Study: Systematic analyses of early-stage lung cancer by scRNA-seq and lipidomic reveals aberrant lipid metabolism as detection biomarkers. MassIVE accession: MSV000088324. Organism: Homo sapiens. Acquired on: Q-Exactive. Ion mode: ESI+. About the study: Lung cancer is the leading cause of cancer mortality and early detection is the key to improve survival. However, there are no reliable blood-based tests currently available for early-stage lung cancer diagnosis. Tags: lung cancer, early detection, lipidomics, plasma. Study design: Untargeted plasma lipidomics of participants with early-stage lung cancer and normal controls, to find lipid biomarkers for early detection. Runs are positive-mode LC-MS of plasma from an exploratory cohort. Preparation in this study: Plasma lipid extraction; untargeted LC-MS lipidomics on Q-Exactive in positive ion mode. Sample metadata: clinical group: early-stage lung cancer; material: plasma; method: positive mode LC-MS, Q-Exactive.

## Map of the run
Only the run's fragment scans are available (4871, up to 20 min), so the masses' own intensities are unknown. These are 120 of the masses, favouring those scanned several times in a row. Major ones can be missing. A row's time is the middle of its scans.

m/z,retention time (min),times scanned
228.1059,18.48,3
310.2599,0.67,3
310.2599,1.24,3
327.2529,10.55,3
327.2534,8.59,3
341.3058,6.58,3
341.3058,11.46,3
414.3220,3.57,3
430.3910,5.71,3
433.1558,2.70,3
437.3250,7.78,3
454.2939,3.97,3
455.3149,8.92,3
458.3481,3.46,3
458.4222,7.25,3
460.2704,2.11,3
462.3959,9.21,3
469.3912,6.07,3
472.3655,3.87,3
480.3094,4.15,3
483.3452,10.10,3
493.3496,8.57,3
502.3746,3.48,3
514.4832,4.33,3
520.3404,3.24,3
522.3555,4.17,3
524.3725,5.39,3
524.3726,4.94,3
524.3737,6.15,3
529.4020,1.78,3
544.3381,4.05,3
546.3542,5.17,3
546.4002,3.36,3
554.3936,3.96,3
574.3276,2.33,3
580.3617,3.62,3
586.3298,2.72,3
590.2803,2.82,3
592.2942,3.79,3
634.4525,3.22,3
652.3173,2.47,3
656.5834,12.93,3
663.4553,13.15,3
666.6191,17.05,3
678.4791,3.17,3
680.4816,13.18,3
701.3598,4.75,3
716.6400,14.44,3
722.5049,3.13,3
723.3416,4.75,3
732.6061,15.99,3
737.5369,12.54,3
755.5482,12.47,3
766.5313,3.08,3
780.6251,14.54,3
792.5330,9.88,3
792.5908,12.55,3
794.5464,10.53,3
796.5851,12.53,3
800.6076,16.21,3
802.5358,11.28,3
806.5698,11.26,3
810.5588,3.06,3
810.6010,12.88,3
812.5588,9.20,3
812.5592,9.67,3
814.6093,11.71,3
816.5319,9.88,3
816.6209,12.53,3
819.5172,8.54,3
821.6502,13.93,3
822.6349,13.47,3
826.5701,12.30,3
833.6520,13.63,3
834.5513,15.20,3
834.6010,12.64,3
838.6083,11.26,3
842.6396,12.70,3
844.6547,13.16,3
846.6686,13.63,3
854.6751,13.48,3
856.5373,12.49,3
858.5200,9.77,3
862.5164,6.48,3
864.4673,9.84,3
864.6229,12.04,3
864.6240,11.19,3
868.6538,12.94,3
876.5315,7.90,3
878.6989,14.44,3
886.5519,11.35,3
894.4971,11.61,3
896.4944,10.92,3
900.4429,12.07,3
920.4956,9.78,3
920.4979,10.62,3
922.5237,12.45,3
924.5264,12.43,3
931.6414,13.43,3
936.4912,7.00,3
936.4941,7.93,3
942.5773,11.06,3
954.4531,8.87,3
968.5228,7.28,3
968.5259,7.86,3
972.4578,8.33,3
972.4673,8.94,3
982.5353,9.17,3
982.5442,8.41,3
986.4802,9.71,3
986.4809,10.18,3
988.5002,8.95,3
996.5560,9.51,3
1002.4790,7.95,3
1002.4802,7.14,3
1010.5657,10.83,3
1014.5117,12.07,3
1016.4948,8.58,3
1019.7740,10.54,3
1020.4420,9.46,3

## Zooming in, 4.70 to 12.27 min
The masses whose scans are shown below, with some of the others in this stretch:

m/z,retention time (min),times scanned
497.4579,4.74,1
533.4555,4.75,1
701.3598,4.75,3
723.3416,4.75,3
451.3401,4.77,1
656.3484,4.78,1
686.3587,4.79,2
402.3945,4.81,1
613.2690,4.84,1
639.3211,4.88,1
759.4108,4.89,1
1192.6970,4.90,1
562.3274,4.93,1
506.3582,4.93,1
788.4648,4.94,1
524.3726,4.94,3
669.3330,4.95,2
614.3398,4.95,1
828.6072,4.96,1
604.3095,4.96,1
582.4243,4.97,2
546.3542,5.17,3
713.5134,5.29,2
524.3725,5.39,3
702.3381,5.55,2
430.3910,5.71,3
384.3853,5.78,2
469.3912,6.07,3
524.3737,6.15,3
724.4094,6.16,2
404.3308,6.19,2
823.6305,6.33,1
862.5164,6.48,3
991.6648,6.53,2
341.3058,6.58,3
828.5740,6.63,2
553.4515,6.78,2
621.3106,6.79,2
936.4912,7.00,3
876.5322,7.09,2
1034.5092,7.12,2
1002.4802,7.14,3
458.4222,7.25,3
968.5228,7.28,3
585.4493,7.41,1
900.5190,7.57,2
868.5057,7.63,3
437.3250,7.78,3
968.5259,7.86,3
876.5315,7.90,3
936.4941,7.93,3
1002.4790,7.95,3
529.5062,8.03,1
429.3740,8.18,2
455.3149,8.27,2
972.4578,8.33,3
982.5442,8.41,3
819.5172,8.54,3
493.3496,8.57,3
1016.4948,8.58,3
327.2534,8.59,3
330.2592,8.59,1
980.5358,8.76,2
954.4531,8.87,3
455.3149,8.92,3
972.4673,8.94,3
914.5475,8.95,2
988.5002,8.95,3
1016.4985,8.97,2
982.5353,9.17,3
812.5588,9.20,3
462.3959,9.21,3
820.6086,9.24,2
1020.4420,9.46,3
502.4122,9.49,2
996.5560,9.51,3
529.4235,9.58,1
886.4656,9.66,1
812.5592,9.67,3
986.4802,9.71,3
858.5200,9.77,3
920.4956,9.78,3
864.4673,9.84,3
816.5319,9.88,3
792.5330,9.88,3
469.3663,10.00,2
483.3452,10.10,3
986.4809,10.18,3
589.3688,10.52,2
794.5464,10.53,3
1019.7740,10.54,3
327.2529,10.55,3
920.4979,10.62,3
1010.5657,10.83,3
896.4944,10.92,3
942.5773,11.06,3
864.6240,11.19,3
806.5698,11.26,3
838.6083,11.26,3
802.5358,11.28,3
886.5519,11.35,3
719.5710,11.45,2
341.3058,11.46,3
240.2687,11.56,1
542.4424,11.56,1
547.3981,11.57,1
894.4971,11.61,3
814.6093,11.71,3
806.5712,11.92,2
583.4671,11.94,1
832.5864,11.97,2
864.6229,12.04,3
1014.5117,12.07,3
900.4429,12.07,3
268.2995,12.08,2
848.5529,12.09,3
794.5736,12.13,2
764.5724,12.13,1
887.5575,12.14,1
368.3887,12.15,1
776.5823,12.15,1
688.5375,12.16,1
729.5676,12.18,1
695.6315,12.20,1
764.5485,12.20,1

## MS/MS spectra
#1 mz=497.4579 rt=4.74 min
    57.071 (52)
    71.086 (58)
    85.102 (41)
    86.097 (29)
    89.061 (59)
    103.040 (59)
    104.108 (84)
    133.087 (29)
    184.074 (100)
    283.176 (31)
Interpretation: Low-mass fragments fit 104.108 C5H14NO+, 103.040 C4H7O3+, 89.061 C4H9O2+, 86.097 C5H12N+, 85.102 C6H13+, 71.086 C5H11+, 57.071 C4H9+. Possible markers: 104.108 (choline), 89.061 (polyethylene glycol unit).

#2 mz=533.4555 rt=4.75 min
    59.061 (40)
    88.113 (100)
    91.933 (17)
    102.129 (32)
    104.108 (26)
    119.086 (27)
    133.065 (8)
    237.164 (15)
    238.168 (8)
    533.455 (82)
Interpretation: Ion formula C32H62NaO4+; adduct and structure open. This ion alone may not settle the call. Some main peaks are unassigned, so the spectrum may be mixed.

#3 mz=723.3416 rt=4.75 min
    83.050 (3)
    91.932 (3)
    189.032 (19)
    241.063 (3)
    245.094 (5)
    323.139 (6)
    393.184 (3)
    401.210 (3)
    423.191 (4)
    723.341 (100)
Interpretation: Best ion formula, uncertain: C35H58NaO10P2+. A better scan would help confirm this.
Fragment ions:
m/z 83.050 C5H7O+
m/z 723.341 C35H58NaO10P2+ (precursor)
Structure candidates for C35H58O10P2 [M+Na]+, most likely first:
COP(=O)(OC)OCC(CO)(CO)COP(=O)(Oc1ccc(C(C)(C)C)cc1C(C)(C)C)Oc1ccc(C(C)(C)C)cc1C(C)(C)C (in silico) 12%
other 88%

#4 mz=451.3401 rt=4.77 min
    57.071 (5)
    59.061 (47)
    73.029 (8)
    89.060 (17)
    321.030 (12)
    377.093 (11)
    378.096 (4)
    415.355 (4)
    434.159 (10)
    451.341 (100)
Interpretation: Low-mass fragments fit 89.060 C4H9O2+, 73.029 C3H5O2+, 59.061 C2H7N2+, 57.071 C4H9+. Possible markers: 89.060 (polyethylene glycol unit).

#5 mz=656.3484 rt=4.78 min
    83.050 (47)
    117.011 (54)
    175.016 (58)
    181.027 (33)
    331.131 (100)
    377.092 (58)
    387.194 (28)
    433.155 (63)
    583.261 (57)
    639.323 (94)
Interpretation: Mass differences fit NH3 to 639.323.

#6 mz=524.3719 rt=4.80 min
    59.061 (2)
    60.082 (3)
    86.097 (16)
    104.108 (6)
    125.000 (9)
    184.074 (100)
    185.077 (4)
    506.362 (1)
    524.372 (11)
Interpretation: lysophosphatidylcholine; LPC 18:0; C26H54NO7P; [M+H]+.
Fragment ions:
m/z 86.097 C5H12N+
m/z 104.108 C5H14NO+
m/z 125.000 C2H6O4P+
m/z 184.074 C5H15NO4P+
m/z 524.372 C26H55NO7P+ (precursor)

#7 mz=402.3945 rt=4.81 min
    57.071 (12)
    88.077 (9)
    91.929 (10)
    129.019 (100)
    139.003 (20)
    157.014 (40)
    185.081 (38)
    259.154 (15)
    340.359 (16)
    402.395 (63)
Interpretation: Best ion formula, uncertain: C24H52NO3+. The call may need more than this one scan. Some main peaks are unassigned, so the spectrum may be mixed.

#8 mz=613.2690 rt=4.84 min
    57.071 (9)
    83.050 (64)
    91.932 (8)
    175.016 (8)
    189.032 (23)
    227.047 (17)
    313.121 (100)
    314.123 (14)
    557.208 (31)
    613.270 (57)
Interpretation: Mass differences fit C4H8 to 557.208. Low-mass fragments fit 57.071 C4H9+.

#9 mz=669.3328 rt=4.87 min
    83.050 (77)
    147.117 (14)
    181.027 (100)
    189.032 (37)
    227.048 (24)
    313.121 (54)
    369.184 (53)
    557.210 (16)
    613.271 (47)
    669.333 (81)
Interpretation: Likely formula C34H54O9P2 ([M+H]+, ion C34H55O9P2+).
Fragment ions:
m/z 83.050 C5H7O+
m/z 147.117 C11H15+
m/z 181.027 C5H10O5P+
m/z 189.032 C7H10O4P+
m/z 227.048 C10H12O4P+
m/z 313.121 C15H22O5P+
m/z 369.184 C19H30O5P+
m/z 557.210 C26H39O9P2+
m/z 613.271 C30H47O9P2+
m/z 669.333 C34H55O9P2+ (precursor)
Structure candidates for C34H54O9P2 [M+H]+, most likely first:
COP(=O)(OCC1(CO)COP(=O)(Oc2ccc(C(C)(C)C)cc2C(C)(C)C)OC1)Oc1ccc(C(C)(C)C)cc1C(C)(C)C (in silico) 19%
other 81%

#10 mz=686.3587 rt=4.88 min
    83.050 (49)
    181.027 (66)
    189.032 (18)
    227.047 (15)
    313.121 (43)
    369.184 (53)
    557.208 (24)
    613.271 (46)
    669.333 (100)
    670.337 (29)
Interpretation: Likely formula C34H54O9P2 ([M+NH4]+, ion C34H58NO9P2+).
Fragment ions:
m/z 83.050 C5H7O+
m/z 181.027 C5H10O5P+
m/z 189.032 C7H10O4P+
m/z 227.047 C10H12O4P+
m/z 313.121 C15H22O5P+
m/z 369.184 C19H30O5P+
m/z 557.208 C26H39O9P2+
m/z 613.271 C30H47O9P2+
m/z 669.333 C34H55O9P2+

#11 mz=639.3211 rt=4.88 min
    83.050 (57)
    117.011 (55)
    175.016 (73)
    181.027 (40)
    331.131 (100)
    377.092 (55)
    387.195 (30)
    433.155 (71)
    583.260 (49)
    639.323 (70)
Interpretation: Mass differences fit C4H8 to 583.260.

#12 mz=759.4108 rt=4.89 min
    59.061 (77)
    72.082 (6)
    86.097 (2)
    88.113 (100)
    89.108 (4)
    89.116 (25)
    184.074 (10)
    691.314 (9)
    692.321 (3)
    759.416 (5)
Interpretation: Low-mass fragments fit 88.113 C5H14N+, 72.082 C4H10N+, 59.061 C2H7N2+.

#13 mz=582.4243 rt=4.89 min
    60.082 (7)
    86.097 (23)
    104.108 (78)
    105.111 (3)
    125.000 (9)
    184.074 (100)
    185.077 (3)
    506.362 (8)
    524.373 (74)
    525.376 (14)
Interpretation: Low-mass fragments fit 104.108 C5H14NO+, 86.097 C5H12N+, 60.082 C3H10N+. Possible markers: 104.108 (choline).

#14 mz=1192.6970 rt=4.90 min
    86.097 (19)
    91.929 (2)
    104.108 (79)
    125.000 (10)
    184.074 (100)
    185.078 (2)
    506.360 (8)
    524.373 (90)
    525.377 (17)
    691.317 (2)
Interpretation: Low-mass fragments fit 104.108 C5H14NO+, 86.097 C5H12N+. Possible markers: 104.108 (choline).

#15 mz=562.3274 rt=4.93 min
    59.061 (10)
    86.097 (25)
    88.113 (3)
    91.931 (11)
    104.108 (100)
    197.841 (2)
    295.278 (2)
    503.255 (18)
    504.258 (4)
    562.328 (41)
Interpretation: Comes out with scan 6, and the two masses fit one molecule, C26H54NO7P, as [M+H]+ there and [M+K]+ here. A weak lead: LPC 18:0, C26H54NO7P, [M+K]+.
Fragment ions:
m/z 86.097 C5H12N+
m/z 104.108 C5H14NO+
m/z 503.255 C23H45KO7P+
m/z 562.328 C26H54KNO7P+ (precursor)

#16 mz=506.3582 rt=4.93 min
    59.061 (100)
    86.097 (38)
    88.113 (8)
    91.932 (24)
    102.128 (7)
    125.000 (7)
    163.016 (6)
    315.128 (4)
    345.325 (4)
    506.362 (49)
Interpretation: Best ion formula, uncertain: C26H53NO6P+. A better scan would help confirm this. Some main peaks are unassigned, so the spectrum may be mixed.

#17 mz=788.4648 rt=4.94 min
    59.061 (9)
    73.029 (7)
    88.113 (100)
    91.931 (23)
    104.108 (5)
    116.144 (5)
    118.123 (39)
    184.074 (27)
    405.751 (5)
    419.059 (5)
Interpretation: Low-mass fragments fit 118.123 C6H16NO+, 104.108 C5H14NO+, 88.113 C5H14N+, 73.029 C3H5O2+, 59.061 C2H7N2+.

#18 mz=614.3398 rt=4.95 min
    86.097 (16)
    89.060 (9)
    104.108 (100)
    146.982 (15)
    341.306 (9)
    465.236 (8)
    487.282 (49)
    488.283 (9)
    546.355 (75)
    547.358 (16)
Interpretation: Low-mass fragments fit 104.108 C5H14NO+, 89.060 C4H9O2+, 86.097 C5H12N+. Possible markers: 104.108 (choline), 86.097 (leucine or isoleucine immonium).

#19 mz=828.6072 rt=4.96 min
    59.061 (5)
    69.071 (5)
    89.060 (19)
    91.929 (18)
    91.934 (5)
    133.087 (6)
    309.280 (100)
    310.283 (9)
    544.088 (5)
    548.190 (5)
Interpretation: [M+NH4]+ of C42H82O14; a weak lead is CCCCCCCCC=CCCCCCCCC(=O)OCCOCCOCCOCCOCCOCCOCCOCCOCCOCCOCCOCCO or something close to it.
Fragment ions:
m/z 69.071 C5H9+
m/z 89.060 C4H9O2+
m/z 133.087 C6H13O3+
m/z 309.280 C20H37O2+

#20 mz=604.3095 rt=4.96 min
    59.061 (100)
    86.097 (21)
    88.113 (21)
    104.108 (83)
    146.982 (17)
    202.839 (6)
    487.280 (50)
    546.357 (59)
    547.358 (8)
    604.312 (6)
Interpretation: Low-mass fragments fit 104.108 C5H14NO+, 88.113 C5H14N+, 86.097 C5H12N+, 59.061 C2H7N2+. Possible markers: 104.108 (choline), 86.097 (leucine or isoleucine immonium).

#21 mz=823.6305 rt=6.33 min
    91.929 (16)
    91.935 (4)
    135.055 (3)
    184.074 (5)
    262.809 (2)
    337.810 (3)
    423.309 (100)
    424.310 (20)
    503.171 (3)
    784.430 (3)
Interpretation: Best ion formula, uncertain: C46H88NaO10+.

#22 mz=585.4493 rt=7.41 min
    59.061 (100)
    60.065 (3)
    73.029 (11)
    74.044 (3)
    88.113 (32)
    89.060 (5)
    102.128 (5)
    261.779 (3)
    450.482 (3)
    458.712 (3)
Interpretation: Low-mass fragments fit 88.113 C5H14N+, 73.029 C3H5O2+, 59.061 C2H7N2+. Candidate ion formulas, none certain: C32H61N2O7+ 0.09.

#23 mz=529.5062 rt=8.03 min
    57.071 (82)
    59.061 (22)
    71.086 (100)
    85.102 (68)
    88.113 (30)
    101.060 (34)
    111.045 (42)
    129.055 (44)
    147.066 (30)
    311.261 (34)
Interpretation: Best ion formula, uncertain: C32H66NO4+. What was isolated is the M+1 isotope of that ion.

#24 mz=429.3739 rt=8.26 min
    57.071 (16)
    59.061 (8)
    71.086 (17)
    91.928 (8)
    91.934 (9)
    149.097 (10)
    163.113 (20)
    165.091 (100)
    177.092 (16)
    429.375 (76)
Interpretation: Best ion formula, uncertain: C29H49O2+.
Fragment ions:
m/z 57.071 C4H9+
m/z 71.086 C5H11+
m/z 149.097 C10H13O+
m/z 163.113 C11H15O+
m/z 165.091 C10H13O2+
m/z 177.092 C11H13O2+
m/z 429.375 C29H49O2+ (precursor)
Structure candidates, most likely first:
Cc1c(C)c2c(c(C)c1O)CCC(C)(C=CCC(C)CCCC(C)CCCC(C)C)O2 as [M+H]+ 20%
13-hydroxy-alpha-tocopherol, Cc1c(C)c2c(c(C)c1O)CCC(C)(CCCC(C)CCCC(C)CCCC(C)CO)O2 as [M+H-H2O]+ 4%
Cc1c(C)c2c(c(C)c1O)CCC(C)(CCCC(C)CCCC(C)CCCC(C)(C)O)O2 as [M+H-H2O]+ 3%
Cc1c(C)c2c(c(C)c1O)CCC(C)(CCCC(C)CCCC(C)CCC1CC1C)O2 as [M+H]+ 3%
other 70%

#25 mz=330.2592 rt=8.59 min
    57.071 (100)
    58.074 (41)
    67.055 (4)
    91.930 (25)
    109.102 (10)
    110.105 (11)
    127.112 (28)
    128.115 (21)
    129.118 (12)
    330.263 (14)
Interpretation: Low-mass fragments fit 109.102 C8H13+, 57.071 C4H9+.

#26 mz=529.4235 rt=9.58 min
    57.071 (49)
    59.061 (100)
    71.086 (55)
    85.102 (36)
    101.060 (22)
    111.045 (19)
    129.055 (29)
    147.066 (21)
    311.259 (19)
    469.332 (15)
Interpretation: Best ion formula, uncertain: C29H57N2O6+. This ion alone may not settle the call.
Fragment ions:
m/z 57.071 C4H9+
m/z 59.061 C2H7N2+
m/z 71.086 C5H11+
m/z 85.102 C6H13+
m/z 101.060 C5H9O2+
m/z 111.045 C6H7O2+
m/z 129.055 C6H9O3+
m/z 147.066 C6H11O4+
m/z 311.259 C19H35O3+

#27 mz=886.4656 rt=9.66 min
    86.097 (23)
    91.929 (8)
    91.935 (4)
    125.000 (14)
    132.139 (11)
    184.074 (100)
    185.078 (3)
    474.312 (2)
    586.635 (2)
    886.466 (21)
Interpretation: Low-mass fragments fit 132.139 C7H18NO+, 86.097 C5H12N+.

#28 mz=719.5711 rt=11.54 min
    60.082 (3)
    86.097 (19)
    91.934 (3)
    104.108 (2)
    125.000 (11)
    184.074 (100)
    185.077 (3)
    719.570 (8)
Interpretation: Likely formula C39H79N2O7P ([M+H]+, ion C39H80N2O7P+).
Fragment ions:
m/z 86.097 C5H12N+
m/z 125.000 C2H6O4P+
m/z 184.074 C5H15NO4P+
m/z 719.570 C39H80N2O7P+ (precursor)

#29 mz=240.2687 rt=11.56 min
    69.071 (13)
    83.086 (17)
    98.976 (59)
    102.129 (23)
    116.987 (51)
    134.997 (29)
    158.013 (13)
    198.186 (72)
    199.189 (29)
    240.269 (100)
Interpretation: Best ion formula, uncertain: C16H34N+. The call may need more than this one scan. Some main peaks are unassigned, so the spectrum may be mixed.

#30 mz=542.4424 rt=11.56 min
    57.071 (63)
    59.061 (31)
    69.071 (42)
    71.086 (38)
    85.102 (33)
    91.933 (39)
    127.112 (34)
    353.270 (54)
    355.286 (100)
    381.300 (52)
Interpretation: Likely formula C31H56O6 ([M+NH4]+, ion C31H60NO6+).
Fragment ions:
m/z 57.071 C4H9+
m/z 69.071 C5H9+
m/z 71.086 C5H11+
m/z 85.102 C6H13+
m/z 127.112 C8H15O+
m/z 353.270 C21H37O4+
m/z 355.286 C21H39O4+
m/z 381.300 C23H41O4+

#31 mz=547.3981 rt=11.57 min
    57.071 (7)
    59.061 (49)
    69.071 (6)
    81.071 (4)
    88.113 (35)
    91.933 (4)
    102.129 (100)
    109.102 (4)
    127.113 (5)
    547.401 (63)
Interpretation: Comes out with scan 30, and the two masses fit one molecule, C31H56O6, as [M+NH4]+ there and [M+Na]+ here. So this ion is probably C31H56NaO6+.

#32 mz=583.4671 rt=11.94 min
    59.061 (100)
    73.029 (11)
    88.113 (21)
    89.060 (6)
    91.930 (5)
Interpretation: Low-mass fragments fit 89.060 C4H9O2+, 88.113 C5H14N+, 73.029 C3H5O2+, 59.061 C2H7N2+.

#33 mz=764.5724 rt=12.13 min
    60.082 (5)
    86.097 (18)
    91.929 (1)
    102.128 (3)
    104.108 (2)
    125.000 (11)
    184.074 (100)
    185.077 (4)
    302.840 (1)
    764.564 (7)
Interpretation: A weak lead: SM 38:7;O2, C43H75N2O6P, [M+NH4]+.
Fragment ions:
m/z 60.082 C3H10N+
m/z 86.097 C5H12N+
m/z 125.000 C2H6O4P+

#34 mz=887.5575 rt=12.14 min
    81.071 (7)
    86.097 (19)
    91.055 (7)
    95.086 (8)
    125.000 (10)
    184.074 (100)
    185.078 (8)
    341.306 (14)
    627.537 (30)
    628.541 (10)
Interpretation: Low-mass fragments fit 95.086 C7H11+, 91.055 C7H7+, 86.097 C5H12N+, 81.071 C6H9+.

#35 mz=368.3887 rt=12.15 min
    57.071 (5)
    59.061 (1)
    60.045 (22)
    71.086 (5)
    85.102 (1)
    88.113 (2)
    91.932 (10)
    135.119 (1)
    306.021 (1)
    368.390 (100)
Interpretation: [M+H]+ of C24H49NO; a weak lead is N-docosylacetamide, CCCCCCCCCCCCCCCCCCCCCCNC(C)=O or something close to it.
Fragment ions:
m/z 57.071 C4H9+
m/z 60.045 C2H6NO+
m/z 71.086 C5H11+
m/z 85.102 C6H13+
m/z 88.113 C5H14N+
m/z 135.119 C10H15+
m/z 368.390 C24H50NO+ (precursor)

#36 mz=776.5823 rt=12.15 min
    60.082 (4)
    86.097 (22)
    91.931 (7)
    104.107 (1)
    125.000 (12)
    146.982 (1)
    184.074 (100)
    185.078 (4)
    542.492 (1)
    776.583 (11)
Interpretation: Likely formula C42H82NO9P ([M+H]+, ion C42H83NO9P+). Likely class: Glycerophospholipids.
Fragment ions:
m/z 86.097 C5H12N+
m/z 125.000 C2H6O4P+
m/z 184.074 C5H15NO4P+
m/z 776.583 C42H83NO9P+ (precursor)

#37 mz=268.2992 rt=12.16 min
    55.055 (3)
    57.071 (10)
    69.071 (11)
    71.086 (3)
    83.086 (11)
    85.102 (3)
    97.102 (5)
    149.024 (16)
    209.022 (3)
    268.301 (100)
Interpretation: Ion formula C18H38N+; adduct and structure open.
Fragment ions:
m/z 55.055 C4H7+
m/z 57.071 C4H9+
m/z 69.071 C5H9+
m/z 71.086 C5H11+
m/z 83.086 C6H11+
m/z 85.102 C6H13+
m/z 97.102 C7H13+
m/z 268.301 C18H38N+ (precursor)

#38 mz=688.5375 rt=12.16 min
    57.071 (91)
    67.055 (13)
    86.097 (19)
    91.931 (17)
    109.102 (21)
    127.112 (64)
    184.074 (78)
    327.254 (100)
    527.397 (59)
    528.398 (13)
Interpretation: Low-mass fragments fit 109.102 C8H13+, 86.097 C5H12N+, 67.055 C5H7+, 57.071 C4H9+.

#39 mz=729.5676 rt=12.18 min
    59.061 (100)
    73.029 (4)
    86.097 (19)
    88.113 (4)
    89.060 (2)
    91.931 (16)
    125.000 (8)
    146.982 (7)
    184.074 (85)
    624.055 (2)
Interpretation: Low-mass fragments fit 86.097 C5H12N+, 59.061 C2H7N2+. Candidate ion formulas, none certain: C42H79N2NaO4P+ 0.11.

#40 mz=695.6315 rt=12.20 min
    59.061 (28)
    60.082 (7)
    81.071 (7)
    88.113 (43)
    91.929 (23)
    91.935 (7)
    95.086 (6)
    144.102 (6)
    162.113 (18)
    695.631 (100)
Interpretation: Best ion formula, uncertain: C42H83N2O5+. A better scan would help confirm this.
Fragment ions:
m/z 59.061 C2H7N2+
m/z 60.082 C3H10N+
m/z 81.071 C6H9+
m/z 88.113 C5H14N+
m/z 95.086 C7H11+
m/z 144.102 C7H14NO2+
m/z 162.113 C7H16NO3+
m/z 695.631 C42H83N2O5+ (precursor)

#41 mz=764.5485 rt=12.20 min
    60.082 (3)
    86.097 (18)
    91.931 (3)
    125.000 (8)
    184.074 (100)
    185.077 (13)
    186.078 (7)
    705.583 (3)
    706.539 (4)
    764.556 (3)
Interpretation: Best ion formula, uncertain: C40H79NO10P+.
Fragment ions:
m/z 86.097 C5H12N+
m/z 125.000 C2H6O4P+
m/z 184.074 C5H15NO4P+
m/z 706.539 C38H77NO8P+
m/z 764.556 C40H79NO10P+ (precursor)

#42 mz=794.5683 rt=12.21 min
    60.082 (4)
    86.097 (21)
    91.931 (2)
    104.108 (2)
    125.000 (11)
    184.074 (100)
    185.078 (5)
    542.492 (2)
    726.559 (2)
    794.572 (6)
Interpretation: Best ion formula, uncertain: C45H81NO8P+.
Fragment ions:
m/z 86.097 C5H12N+
m/z 125.000 C2H6O4P+
m/z 184.074 C5H15NO4P+
m/z 794.572 C45H81NO8P+ (precursor)

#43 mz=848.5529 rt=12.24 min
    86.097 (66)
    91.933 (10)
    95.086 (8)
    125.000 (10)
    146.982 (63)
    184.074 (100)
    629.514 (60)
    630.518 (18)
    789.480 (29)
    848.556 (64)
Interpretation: Mass differences fit C3H9N to 789.480. Low-mass fragments fit 95.086 C7H11+, 86.097 C5H12N+.

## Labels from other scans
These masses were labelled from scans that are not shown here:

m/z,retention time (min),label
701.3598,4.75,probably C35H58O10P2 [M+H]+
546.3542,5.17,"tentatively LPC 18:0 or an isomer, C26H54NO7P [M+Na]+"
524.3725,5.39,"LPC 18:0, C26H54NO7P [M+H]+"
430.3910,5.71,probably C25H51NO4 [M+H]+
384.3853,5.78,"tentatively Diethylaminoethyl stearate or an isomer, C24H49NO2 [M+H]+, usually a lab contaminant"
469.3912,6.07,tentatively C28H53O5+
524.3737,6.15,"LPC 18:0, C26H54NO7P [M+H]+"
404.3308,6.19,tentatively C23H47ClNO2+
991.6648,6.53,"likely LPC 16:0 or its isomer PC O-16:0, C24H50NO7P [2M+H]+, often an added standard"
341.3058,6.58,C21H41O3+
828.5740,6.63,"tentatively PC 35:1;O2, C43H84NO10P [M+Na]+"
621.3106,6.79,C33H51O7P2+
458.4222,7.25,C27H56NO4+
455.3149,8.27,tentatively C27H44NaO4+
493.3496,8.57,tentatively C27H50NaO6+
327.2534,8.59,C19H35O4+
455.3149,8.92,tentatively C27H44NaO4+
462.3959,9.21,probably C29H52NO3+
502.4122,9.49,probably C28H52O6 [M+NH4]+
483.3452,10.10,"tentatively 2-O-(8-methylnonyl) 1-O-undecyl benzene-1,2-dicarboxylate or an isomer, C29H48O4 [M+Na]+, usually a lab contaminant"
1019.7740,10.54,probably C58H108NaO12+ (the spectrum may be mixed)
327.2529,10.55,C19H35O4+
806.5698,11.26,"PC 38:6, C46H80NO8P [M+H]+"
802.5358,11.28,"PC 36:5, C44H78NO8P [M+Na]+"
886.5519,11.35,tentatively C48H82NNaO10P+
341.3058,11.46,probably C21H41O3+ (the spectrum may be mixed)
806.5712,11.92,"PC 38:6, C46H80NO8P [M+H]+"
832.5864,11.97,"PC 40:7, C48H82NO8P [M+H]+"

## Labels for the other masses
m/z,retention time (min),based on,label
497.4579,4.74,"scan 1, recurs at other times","unassigned (perhaps background, or a peak's tail)"
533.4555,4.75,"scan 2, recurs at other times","probably C32H62NaO4+ (the spectrum may be mixed) (perhaps background, or a peak's tail)"
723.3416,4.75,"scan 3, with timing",probably [M+Na]+ of the molecule that gives 701.3598 (C35H58O10P2)
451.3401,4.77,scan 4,unassigned
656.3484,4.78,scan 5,unassigned
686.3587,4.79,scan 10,probably C34H54O9P2 [M+NH4]+
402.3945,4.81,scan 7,tentatively C24H52NO3+ (the spectrum may be mixed)
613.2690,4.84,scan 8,unassigned
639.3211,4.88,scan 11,unassigned
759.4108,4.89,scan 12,unassigned
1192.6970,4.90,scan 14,unassigned
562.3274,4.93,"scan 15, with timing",probably [M+K]+ of the molecule that gives 524.3726 (LPC 18:0)
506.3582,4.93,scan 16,tentatively C26H53NO6P+ (the spectrum may be mixed)
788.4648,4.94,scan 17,unassigned
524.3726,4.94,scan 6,"LPC 18:0, C26H54NO7P [M+H]+"
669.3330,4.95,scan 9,probably C34H54O9P2 [M+H]+
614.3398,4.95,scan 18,unassigned
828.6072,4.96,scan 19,"tentatively CCCCCCCCC=CCCCCCCCC(=O)OCCOCCOCCOCCOCCOCCOCCOCCOCCOCCOCCOCCO or an isomer, C42H82O14 [M+NH4]+, usually a lab contaminant"
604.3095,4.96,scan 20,unassigned
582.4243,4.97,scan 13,unassigned
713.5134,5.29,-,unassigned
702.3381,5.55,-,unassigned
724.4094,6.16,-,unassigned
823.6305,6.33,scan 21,tentatively C46H88NaO10+
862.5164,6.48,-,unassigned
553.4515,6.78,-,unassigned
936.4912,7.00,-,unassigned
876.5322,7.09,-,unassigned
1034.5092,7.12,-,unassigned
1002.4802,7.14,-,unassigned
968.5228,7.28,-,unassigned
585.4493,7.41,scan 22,unassigned
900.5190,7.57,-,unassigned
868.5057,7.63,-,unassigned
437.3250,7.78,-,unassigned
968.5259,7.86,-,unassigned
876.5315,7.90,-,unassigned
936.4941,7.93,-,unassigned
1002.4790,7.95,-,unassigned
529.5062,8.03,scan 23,perhaps an isotope peak of C32H66NO4+
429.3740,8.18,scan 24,tentatively C29H49O2+
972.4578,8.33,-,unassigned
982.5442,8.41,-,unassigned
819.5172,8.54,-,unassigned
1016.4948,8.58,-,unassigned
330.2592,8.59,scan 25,unassigned
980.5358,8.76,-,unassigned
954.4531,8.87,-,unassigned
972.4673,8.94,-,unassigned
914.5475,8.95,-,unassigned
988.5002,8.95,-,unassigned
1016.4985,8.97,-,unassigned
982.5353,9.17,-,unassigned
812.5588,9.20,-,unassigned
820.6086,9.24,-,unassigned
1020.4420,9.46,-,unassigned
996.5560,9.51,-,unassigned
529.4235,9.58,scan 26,tentatively C29H57N2O6+
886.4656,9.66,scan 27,unassigned
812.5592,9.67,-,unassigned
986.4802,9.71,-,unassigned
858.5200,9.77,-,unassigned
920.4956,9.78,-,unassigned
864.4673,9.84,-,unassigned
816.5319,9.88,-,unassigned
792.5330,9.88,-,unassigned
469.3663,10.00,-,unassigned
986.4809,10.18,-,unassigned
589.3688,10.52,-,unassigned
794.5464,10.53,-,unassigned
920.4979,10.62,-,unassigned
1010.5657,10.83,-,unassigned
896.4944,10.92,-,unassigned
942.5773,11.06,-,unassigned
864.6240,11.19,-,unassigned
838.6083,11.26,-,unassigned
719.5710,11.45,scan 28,probably C39H79N2O7P [M+H]+
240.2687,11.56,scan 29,tentatively C16H34N+ (the spectrum may be mixed)
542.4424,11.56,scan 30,probably C31H56O6 [M+NH4]+
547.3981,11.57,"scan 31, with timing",probably [M+Na]+ of the molecule that gives 542.4424 (C31H56O6)
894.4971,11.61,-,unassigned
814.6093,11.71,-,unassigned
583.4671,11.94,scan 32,unassigned
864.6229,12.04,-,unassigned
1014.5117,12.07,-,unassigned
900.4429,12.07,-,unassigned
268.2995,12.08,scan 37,C18H38N+
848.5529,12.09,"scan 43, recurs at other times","unassigned (perhaps background, or a peak's tail)"
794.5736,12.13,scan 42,tentatively C45H81NO8P+
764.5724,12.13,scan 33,"tentatively SM 38:7;O2, C43H75N2O6P [M+NH4]+"
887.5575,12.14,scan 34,unassigned
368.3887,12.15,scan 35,"tentatively N-docosylacetamide or an isomer, C24H49NO [M+H]+"
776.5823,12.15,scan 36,probably C42H82NO9P [M+H]+
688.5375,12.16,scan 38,unassigned
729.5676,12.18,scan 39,unassigned
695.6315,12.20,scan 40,tentatively C42H83N2O5+
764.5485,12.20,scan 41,tentatively C40H79NO10P+

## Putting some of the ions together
- At 4.75 min, 2 masses probably come from one molecule, C35H58O10P2: 701.3598 [M+H]+ and 723.3416 [M+Na]+.
- At 4.94 min, 2 masses probably come from one molecule, LPC 18:0 (C26H54NO7P): 524.3726 [M+H]+ and 562.3274 [M+K]+.
- At 11.56 min, 2 masses probably come from one molecule, C31H56O6: 542.4424 [M+NH4]+ and 547.3981 [M+Na]+.